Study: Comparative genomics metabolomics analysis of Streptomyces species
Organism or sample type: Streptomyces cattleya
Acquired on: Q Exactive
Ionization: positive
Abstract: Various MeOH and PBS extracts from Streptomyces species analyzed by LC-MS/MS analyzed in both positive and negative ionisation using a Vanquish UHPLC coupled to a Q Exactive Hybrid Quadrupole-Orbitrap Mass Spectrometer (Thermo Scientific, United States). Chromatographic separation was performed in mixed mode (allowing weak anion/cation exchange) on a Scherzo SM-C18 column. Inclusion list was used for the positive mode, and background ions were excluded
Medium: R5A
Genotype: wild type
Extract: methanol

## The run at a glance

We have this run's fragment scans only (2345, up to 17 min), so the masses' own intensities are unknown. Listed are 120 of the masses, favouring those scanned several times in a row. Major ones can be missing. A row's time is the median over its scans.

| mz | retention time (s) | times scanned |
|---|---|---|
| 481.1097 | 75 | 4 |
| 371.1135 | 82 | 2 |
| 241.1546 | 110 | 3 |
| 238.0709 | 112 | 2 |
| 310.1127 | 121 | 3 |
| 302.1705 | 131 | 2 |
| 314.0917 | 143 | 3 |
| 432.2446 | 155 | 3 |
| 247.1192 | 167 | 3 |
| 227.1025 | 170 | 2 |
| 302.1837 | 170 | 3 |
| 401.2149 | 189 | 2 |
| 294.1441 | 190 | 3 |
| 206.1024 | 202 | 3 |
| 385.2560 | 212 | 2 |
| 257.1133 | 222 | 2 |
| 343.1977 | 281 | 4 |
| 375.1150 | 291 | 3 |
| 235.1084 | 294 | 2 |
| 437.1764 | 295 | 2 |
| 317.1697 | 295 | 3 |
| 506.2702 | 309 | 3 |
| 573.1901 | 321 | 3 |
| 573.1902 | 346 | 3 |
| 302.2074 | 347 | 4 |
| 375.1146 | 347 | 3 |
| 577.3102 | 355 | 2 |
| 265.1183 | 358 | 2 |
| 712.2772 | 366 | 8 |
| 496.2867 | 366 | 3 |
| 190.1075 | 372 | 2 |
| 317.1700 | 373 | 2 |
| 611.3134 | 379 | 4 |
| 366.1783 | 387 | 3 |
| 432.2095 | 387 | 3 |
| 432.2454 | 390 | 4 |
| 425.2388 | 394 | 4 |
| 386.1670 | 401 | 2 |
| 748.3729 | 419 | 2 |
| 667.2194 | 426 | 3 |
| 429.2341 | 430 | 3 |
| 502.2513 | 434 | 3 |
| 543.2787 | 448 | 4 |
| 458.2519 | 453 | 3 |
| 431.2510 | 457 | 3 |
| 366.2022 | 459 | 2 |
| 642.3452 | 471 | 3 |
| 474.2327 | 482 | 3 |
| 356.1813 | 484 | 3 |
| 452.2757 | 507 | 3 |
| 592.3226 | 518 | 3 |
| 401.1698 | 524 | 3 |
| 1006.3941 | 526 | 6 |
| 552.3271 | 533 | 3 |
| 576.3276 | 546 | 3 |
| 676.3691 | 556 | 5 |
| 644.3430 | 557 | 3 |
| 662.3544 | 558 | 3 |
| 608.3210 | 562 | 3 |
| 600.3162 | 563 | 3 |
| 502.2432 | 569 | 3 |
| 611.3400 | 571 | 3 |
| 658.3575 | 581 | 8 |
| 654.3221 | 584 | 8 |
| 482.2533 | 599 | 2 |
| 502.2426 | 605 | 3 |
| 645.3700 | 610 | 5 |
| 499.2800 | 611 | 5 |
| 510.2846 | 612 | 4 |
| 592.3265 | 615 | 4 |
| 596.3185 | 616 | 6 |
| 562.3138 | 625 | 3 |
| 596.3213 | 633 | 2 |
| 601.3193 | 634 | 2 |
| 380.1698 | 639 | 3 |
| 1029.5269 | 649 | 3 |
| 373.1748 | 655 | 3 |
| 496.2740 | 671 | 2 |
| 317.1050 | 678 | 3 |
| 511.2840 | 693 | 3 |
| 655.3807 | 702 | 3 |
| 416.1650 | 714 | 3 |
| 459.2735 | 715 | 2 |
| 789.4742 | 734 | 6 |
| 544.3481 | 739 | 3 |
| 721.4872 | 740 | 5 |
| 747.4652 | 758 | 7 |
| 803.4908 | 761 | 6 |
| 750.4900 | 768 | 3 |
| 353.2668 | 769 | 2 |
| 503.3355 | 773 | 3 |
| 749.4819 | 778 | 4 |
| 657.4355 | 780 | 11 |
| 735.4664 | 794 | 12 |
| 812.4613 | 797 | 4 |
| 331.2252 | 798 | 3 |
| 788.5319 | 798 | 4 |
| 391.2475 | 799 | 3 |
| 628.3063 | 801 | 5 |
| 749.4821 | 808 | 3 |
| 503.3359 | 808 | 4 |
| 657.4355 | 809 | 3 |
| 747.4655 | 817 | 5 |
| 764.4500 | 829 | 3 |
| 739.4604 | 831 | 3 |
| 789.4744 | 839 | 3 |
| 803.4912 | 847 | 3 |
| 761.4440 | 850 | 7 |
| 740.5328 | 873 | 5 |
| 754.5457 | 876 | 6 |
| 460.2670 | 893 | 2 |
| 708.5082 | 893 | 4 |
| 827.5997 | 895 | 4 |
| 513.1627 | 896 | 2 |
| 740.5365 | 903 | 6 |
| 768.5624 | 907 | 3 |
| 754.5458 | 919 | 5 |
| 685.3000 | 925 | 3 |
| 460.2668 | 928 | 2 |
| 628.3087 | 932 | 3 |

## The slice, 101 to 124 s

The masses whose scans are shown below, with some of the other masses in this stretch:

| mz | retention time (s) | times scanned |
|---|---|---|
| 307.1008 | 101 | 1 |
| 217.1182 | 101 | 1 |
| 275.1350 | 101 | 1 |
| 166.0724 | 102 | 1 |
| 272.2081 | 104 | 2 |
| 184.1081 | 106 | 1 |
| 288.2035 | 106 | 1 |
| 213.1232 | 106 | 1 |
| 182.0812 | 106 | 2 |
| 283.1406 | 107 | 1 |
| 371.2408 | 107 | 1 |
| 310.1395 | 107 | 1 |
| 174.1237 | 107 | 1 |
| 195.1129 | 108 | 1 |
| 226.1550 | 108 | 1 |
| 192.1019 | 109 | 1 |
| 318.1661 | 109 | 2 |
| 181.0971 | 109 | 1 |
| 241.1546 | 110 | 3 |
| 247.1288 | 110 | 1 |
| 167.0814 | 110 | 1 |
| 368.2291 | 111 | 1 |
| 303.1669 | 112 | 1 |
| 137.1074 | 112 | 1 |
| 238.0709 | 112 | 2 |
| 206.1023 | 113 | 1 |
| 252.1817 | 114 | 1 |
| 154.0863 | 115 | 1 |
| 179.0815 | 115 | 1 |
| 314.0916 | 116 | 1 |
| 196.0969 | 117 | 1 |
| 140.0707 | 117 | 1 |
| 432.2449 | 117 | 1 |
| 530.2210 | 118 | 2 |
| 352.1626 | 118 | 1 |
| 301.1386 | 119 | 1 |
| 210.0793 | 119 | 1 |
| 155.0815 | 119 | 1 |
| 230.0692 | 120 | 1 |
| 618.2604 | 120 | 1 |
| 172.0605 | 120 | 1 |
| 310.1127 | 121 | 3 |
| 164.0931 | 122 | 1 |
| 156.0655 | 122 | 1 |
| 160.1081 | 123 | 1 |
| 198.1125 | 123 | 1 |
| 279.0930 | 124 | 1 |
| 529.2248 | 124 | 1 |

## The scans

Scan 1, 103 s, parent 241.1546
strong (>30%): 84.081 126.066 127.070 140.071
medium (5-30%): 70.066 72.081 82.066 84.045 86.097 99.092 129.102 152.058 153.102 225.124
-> C12H21N2O3+; most likely C12H20N2O3 as [M+H]+. No structure assigned.
Structure candidates for C12H20N2O3 [M+H]+, most likely first: 0.15 O=C(NC1(C(=O)O)CCCC1)C1CCCCN1 | 0.08 6-amino-2-(hex-5-ynoylamino)hexanoic acid, C#CCCCC(=O)NC(CCCCN)C(=O)O | 0.77 none of these
Annotated peaks: 70.066 C4H8N+ | 72.081 C4H10N+ | 82.066 C5H8N+ | 84.045 C4H6NO+ | 84.081 C5H10N+ | 86.097 C5H12N+ | 99.092 C5H11N2+ | 129.102 C6H13N2O+ | 140.071 C7H10NO2+ | 152.058 C7H8N2O2+• | 153.102 C8H13N2O+ | 225.124 C11H17N2O3+

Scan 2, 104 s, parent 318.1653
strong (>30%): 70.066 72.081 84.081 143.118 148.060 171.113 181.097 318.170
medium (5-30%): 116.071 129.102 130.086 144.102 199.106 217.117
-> C13H24N3O6+; most likely C13H23N3O6 as [M+H]+. No structure assigned.
Annotated peaks: 70.066 C4H8N+ | 72.081 C4H10N+ | 84.081 C5H10N+ | 116.071 C5H10NO2+ | 129.102 C6H13N2O+ | 130.086 C6H12NO2+ | 143.118 C7H15N2O+ | 144.102 C7H14NO2+ | 148.060 C5H10NO4+ | 171.113 C8H15N2O2+ | 181.097 C9H13N2O2+ | 318.170 C13H24N3O6+ precursor

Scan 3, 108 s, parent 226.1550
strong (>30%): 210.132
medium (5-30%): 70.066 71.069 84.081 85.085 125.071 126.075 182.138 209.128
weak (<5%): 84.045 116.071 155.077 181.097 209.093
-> Ion formula C11H20N3O2+; adduct and structure open. A better scan would help confirm this. Much of the strong signal is not assigned to this ion.

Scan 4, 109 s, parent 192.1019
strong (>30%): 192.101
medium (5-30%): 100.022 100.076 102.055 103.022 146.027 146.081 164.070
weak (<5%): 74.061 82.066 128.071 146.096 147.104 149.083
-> Ion formula C11H14NO2+; adduct and structure open. A better scan would help confirm this.

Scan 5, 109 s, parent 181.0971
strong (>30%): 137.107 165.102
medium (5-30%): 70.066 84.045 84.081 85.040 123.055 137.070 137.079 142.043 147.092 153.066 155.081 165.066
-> Ion formula probably C9H13N2O2+.
Annotated peaks: 70.066 C4H8N+ | 84.045 C4H6NO+ | 84.081 C5H10N+ | 85.040 C3H5N2O+ | 123.055 C6H7N2O+ | 137.070 C7H9N2O+ | 137.107 C8H13N2+ | 153.066 C7H9N2O2+ | 155.081 C7H11N2O2+ | 165.066 C8H9N2O2+

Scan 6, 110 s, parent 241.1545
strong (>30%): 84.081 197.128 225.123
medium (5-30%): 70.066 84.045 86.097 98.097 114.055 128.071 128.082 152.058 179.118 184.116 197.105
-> Ion formula probably C12H21N2O3+.
Annotated peaks: 70.066 C4H8N+ | 84.045 C4H6NO+ | 84.081 C5H10N+ | 86.097 C5H12N+ | 98.097 C6H12N+ | 114.055 C5H8NO2+ | 128.071 C6H10NO2+ | 152.058 C7H8N2O2+• | 179.118 C10H15N2O+ | 197.105 C10H15NO3+• | 197.128 C10H17N2O2+ | 225.123 C11H17N2O3+

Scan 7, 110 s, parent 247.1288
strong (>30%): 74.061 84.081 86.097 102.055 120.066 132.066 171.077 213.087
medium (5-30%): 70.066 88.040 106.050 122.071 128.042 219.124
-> C10H19N2O5+; most likely C10H18N2O5 as [M+H]+. No structure assigned.
Annotated peaks: 70.066 C4H8N+ | 74.061 C3H8NO+ | 84.081 C5H10N+ | 86.097 C5H12N+ | 88.040 C3H6NO2+ | 102.055 C4H8NO2+ | 106.050 C3H8NO3+ | 120.066 C4H10NO3+ | 132.066 C5H10NO3+ | 171.077 C7H11N2O3+ | 213.087 C9H13N2O4+

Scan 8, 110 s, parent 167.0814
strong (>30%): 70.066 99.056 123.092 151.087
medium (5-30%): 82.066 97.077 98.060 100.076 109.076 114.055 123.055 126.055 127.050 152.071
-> Ion formula C8H11N2O2+; adduct and structure open.
Annotated peaks: 70.066 C4H8N+ | 82.066 C5H8N+ | 97.077 C5H9N2+ | 98.060 C5H8NO+ | 99.056 C4H7N2O+ | 100.076 C5H10NO+ | 109.076 C6H9N2+ | 114.055 C5H8NO2+ | 123.055 C6H7N2O+ | 123.092 C7H11N2+ | 126.055 C6H8NO2+ | 127.050 C5H7N2O2+

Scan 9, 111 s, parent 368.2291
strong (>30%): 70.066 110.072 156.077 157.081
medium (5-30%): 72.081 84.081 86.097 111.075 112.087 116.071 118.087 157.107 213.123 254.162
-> Ion formula probably C17H30N5O4+.
Structure candidates for C17H29N5O4 [M+H]+, most likely first: 0.15 CCC(C)C(N)C(=O)NC(C(=O)NC(Cc1cnc[nH]1)C(=O)O)C(C)C | 0.07 CCC(C)C(NC(=O)C(N)C(C)C)C(=O)NC(Cc1cnc[nH]1)C(=O)O | 0.03 CC(C)CC(NC(=O)C(N)C(C)C)C(=O)NC(Cc1cnc[nH]1)C(=O)O | 0.75 none of these
Annotated peaks: 70.066 C4H8N+ | 72.081 C4H10N+ | 84.081 C5H10N+ | 86.097 C5H12N+ | 110.072 C5H8N3+ | 112.087 C5H10N3+ | 116.071 C5H10NO2+ | 118.087 C5H12NO2+ | 156.077 C6H10N3O2+ | 213.123 C10H17N2O3+ | 254.162 C11H20N5O2+

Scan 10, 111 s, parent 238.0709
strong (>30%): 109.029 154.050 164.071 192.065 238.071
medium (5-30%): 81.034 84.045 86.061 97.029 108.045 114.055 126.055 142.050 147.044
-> C11H12NO5+; most likely C11H11NO5 as [M+H]+. No structure assigned.
Structure candidates for C11H11NO5 [M+H]+, most likely first: 0.21 O=C(CN1C(=O)CCC1C(=O)O)c1ccco1 | 0.79 none of these
Annotated peaks: 81.034 C5H5O+ | 84.045 C4H6NO+ | 86.061 C4H8NO+ | 97.029 C5H5O2+ | 108.045 C6H6NO+ | 109.029 C6H5O2+ | 114.055 C5H8NO2+ | 126.055 C6H8NO2+ | 142.050 C6H8NO3+ | 147.044 C9H7O2+ | 154.050 C7H8NO3+ | 164.071 C9H10NO2+ | 192.065 C10H10NO3+ | 238.071 C11H12NO5+ precursor

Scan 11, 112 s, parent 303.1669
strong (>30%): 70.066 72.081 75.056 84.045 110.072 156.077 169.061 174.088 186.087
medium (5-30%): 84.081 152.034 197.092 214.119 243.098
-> C12H23N4O5+; most likely C12H22N4O5 as [M+H]+. No structure assigned.
Structure candidates for C12H22N4O5 [M+H]+, most likely first: 0.10 Val-Asn-Ala, CC(NC(=O)C(CC(N)=O)NC(=O)C(N)C(C)C)C(=O)O | 0.90 none of these
Annotated peaks: 70.066 C4H8N+ | 72.081 C4H10N+ | 75.056 C2H7N2O+ | 84.045 C4H6NO+ | 84.081 C5H10N+ | 110.072 C5H8N3+ | 152.034 C7H6NO3+ | 156.077 C6H10N3O2+ | 169.061 C7H9N2O3+ | 174.088 C6H12N3O3+ | 186.087 C7H12N3O3+ | 197.092 C9H13N2O3+ | 214.119 C9H16N3O3+ | 243.098 C10H15N2O5+

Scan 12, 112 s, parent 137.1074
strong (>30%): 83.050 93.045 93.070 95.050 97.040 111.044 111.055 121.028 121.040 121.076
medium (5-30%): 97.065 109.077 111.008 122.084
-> Ion formula probably C8H13N2+. Much of the strong signal is not assigned to this ion.

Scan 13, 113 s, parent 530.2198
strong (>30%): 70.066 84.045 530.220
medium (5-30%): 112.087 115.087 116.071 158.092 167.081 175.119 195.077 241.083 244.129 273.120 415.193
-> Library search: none. No formula scored well. By mass alone: 167.081 C8H11N2O2+, 158.092 C6H12N3O2+, 116.071 C5H10NO2+, 115.087 C5H11N2O+, 112.087 C5H10N3+, 84.045 C4H6NO+.

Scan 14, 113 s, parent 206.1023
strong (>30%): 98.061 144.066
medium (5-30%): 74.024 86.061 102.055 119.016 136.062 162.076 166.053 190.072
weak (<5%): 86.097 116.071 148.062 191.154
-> C8H16NO5+; most likely C8H15NO5 as [M+H]+. No structure assigned.
Annotated peaks: 74.024 C2H4NO2+ | 86.061 C4H8NO+ | 98.061 C5H8NO+ | 102.055 C4H8NO2+ | 144.066 C6H10NO3+ | 162.076 C6H12NO4+

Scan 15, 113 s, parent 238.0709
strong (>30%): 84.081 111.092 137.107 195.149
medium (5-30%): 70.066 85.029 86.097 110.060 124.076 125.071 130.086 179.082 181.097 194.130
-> Ion formula C11H12NO5+; adduct and structure open. A better scan would help confirm this. Much of the strong signal is not assigned to this ion.

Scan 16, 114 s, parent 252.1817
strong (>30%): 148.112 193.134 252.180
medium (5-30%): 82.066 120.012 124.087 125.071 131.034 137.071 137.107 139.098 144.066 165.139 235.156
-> Ion formula probably C12H22N5O+.
Structure candidates for C12H21N5O [M+H]+, most likely first: 0.09 Arglecin, CC(C)Cc1ncc(CCCNC(=N)N)[nH]c1=O | 0.09 CC(C)C1C(=O)C(CCCNC(=N)N)=NC=C1N | 0.82 none of these
Annotated peaks: 82.066 C5H8N+ | 124.087 C6H10N3+ | 125.071 C6H9N2O+ | 137.071 C7H9N2O+ | 137.107 C8H13N2+ | 139.098 C6H11N4+ | 148.112 C10H14N+ | 165.139 C10H17N2+ | 193.134 C11H17N2O+ | 235.156 C12H19N4O+ | 252.180 C12H22N5O+ precursor

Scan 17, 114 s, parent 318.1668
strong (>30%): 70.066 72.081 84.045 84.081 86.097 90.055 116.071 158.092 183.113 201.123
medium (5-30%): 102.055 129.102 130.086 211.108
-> C13H24N3O6+; most likely C13H23N3O6 as [M+H]+. No structure assigned.
Annotated peaks: 70.066 C4H8N+ | 72.081 C4H10N+ | 84.045 C4H6NO+ | 84.081 C5H10N+ | 86.097 C5H12N+ | 90.055 C3H8NO2+ | 102.055 C4H8NO2+ | 116.071 C5H10NO2+ | 129.102 C6H13N2O+ | 130.086 C6H12NO2+ | 158.092 C6H12N3O2+ | 183.113 C9H15N2O2+ | 201.123 C9H17N2O3+ | 211.108 C10H15N2O3+

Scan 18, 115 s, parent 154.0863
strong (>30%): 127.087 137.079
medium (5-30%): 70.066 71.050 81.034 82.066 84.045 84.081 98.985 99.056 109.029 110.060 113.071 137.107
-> Ion formula C8H12NO2+; adduct and structure open. Much of the strong signal is not assigned to this ion.

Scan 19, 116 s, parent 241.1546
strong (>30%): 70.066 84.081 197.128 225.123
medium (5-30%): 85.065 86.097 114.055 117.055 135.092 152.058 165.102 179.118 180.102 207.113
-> Ion formula probably C12H21N2O3+.
Annotated peaks: 70.066 C4H8N+ | 84.081 C5H10N+ | 85.065 C5H9O+ | 86.097 C5H12N+ | 114.055 C5H8NO2+ | 117.055 C5H9O3+ | 135.092 C8H11N2+ | 152.058 C7H8N2O2+• | 165.102 C9H13N2O+ | 179.118 C10H15N2O+ | 180.102 C10H14NO2+ | 197.128 C10H17N2O2+ | 207.113 C11H15N2O2+ | 225.123 C11H17N2O3+

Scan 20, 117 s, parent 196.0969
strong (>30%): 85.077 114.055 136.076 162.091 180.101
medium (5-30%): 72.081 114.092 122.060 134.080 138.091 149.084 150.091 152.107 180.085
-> Ion formula C10H14NO3+; adduct and structure open.

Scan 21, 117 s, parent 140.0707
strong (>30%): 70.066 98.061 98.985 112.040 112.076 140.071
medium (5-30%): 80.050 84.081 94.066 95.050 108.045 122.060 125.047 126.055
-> Ion formula C7H10NO2+; adduct and structure open.
Annotated peaks: 70.066 C4H8N+ | 80.050 C5H6N+ | 84.081 C5H10N+ | 94.066 C6H8N+ | 95.050 C6H7O+ | 98.061 C5H8NO+ | 108.045 C6H6NO+ | 112.040 C5H6NO2+ | 112.076 C6H10NO+ | 122.060 C7H8NO+ | 125.047 C6H7NO2+• | 126.055 C6H8NO2+ | 140.071 C7H10NO2+ precursor

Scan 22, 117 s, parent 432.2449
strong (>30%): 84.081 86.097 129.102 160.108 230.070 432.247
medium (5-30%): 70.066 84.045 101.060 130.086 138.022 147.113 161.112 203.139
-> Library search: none. Formula candidates: C18H34N5O7+ 0.15. By mass alone: 160.108 C6H14N3O2+, 147.113 C6H15N2O2+, 130.086 C6H12NO2+, 129.102 C6H13N2O+, 101.060 C5H9O2+, 86.097 C5H12N+, 84.081 C5H10N+, 84.045 C4H6NO+.

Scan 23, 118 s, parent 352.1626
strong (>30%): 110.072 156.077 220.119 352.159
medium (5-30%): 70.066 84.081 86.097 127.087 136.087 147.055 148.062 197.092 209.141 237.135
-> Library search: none. No formula scored well. By mass alone: 156.077 C6H10N3O2+, 148.062 C6H6N5+, 147.055 C8H7N2O+, 136.087 C7H10N3+, 127.087 C6H11N2O+, 110.072 C5H8N3+, 86.097 C5H12N+, 84.081 C5H10N+.

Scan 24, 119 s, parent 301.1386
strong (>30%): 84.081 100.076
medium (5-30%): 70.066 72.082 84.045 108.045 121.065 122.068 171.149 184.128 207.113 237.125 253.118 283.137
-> Ion formula probably C13H21N2O6+. A better scan would help confirm this.
Annotated peaks: 70.066 C4H8N+ | 72.082 C4H10N+ | 84.045 C4H6NO+ | 84.081 C5H10N+ | 100.076 C5H10NO+ | 108.045 C6H6NO+ | 121.065 C8H9O+ | 171.149 C9H19N2O+ | 207.113 C11H15N2O2+ | 253.118 C12H17N2O4+

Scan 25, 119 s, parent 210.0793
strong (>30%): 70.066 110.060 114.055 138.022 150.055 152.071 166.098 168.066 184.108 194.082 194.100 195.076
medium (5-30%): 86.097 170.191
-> Ion formula probably C7H16NO4S+. A better scan would help confirm this. Much of the strong signal is not assigned to this ion.

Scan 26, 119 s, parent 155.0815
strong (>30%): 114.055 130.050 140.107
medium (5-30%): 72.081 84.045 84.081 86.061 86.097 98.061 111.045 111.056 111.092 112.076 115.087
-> Ion formula C7H11N2O2+; adduct and structure open.
Annotated peaks: 72.081 C4H10N+ | 84.045 C4H6NO+ | 84.081 C5H10N+ | 86.061 C4H8NO+ | 98.061 C5H8NO+ | 111.045 C6H7O2+ | 111.056 C5H7N2O+ | 111.092 C6H11N2+ | 112.076 C6H10NO+ | 114.055 C5H8NO2+

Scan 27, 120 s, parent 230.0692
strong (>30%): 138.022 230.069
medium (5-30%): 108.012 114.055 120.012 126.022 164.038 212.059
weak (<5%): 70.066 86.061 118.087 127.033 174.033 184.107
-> Putatively TES (C6H15NO6S, [M+H]+): C(CS(=O)(=O)O)NC(CO)(CO)CO.
Annotated peaks: 108.012 C2H6NO2S+ | 120.012 C3H6NO2S+ | 126.022 C2H8NO3S+ | 138.022 C3H8NO3S+ | 164.038 C5H10NO3S+ | 212.059 C6H14NO5S+ | 230.069 C6H16NO6S+ precursor

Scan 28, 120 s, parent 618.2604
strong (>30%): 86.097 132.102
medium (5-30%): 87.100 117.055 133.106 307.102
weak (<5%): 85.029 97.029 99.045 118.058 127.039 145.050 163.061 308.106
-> Ion formula C24H44NO17+; adduct and structure open.
Annotated peaks: 85.029 C4H5O2+ | 86.097 C5H12N+ | 117.055 C5H9O3+ | 132.102 C6H14NO2+ | 307.102 C12H19O9+

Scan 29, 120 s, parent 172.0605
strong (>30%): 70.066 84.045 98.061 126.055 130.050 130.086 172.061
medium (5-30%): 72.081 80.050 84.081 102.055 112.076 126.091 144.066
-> Ion formula C7H10NO4+; adduct and structure open.
Structure candidates, most likely first: 0.07 N-acetyl-dl-glutamic acid, CC(=O)NC(CCC(=O)O)C(=O)O as [M+H-H2O]+ | 0.06 CC(=O)C(=O)NC(C(=O)O)C(C)O as [M+H-H2O]+ (in silico) | 0.06 2-(ethynylamino)pentanedioic acid, C#CNC(CCC(=O)O)C(=O)O as [M+H]+ | 0.04 1-oxaldehydoylpyrrolidine-2-carboxylic acid, O=CC(=O)N1CCCC1C(=O)O as [M+H]+ | 0.77 none of these
Annotated peaks: 70.066 C4H8N+ | 72.081 C4H10N+ | 80.050 C5H6N+ | 84.045 C4H6NO+ | 84.081 C5H10N+ | 98.061 C5H8NO+ | 102.055 C4H8NO2+ | 126.055 C6H8NO2+ | 130.050 C5H8NO3+ | 144.066 C6H10NO3+ | 172.061 C7H10NO4+ precursor

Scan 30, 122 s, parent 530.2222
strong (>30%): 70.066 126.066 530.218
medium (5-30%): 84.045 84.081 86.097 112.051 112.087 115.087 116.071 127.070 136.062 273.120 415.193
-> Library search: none. No formula scored well. By mass alone: 136.062 C5H6N5+, 126.066 C5H8N3O+, 116.071 C5H10NO2+, 115.087 C5H11N2O+, 112.087 C5H10N3+, 112.051 C4H6N3O+, 84.081 C5H10N+, 84.045 C4H6NO+.

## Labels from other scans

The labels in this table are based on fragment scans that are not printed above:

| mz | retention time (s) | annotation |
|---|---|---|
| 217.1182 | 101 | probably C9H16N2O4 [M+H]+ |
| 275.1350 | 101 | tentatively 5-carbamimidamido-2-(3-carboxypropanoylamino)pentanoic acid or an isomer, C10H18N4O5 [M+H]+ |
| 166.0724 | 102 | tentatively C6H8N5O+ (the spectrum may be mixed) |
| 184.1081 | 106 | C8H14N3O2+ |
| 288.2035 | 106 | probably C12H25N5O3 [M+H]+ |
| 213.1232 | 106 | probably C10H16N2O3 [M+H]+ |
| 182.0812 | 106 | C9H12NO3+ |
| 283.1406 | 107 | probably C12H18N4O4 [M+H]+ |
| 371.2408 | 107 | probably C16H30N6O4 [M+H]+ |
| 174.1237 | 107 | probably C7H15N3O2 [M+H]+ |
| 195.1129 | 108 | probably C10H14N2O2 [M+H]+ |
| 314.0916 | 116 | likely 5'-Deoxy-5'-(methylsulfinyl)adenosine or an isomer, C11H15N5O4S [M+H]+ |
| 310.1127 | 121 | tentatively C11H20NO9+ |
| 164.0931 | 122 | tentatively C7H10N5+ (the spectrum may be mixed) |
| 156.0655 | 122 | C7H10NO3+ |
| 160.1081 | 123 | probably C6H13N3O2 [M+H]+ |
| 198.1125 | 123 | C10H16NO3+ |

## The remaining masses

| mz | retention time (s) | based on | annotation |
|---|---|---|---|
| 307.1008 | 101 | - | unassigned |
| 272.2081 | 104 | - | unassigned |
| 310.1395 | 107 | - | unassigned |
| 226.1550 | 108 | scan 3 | probably C11H20N3O2+ (the spectrum may be mixed) |
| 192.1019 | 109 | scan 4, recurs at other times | probably C11H14NO2+ (perhaps background, or a peak's tail) |
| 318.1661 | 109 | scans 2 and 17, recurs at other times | probably C13H23N3O6 [M+H]+ (perhaps background, or a peak's tail) |
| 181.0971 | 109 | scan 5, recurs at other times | tentatively C9H13N2O2+ (perhaps background, or a peak's tail) |
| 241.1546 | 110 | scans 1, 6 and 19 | probably C12H20N2O3 [M+H]+ |
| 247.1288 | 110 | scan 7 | probably C10H18N2O5 [M+H]+ |
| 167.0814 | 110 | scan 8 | C8H11N2O2+ |
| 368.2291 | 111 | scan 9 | tentatively C17H30N5O4+ |
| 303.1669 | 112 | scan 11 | probably C12H22N4O5 [M+H]+ |
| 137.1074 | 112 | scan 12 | tentatively C8H13N2+ (the spectrum may be mixed) |
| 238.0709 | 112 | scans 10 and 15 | probably C11H11NO5 [M+H]+ |
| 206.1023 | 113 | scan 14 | probably C8H15NO5 [M+H]+ |
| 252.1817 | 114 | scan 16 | tentatively C12H22N5O+ |
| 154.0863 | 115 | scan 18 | probably C8H12NO2+ (the spectrum may be mixed) |
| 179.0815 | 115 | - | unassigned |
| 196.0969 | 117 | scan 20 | probably C10H14NO3+ |
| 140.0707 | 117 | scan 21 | C7H10NO2+ |
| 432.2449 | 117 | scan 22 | unassigned |
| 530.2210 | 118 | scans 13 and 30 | unassigned |
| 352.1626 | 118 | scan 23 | unassigned |
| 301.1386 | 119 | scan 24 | tentatively C13H21N2O6+ |
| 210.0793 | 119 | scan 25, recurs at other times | tentatively C7H16NO4S+ (the spectrum may be mixed) (perhaps background, or a peak's tail) |
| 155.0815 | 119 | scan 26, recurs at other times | C7H11N2O2+ (perhaps background, or a peak's tail) |
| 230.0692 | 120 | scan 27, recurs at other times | putatively TES, C6H15NO6S [M+H]+, usually a lab contaminant (perhaps background, or a peak's tail) |
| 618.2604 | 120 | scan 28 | C24H44NO17+ |
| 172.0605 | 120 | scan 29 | C7H10NO4+ |
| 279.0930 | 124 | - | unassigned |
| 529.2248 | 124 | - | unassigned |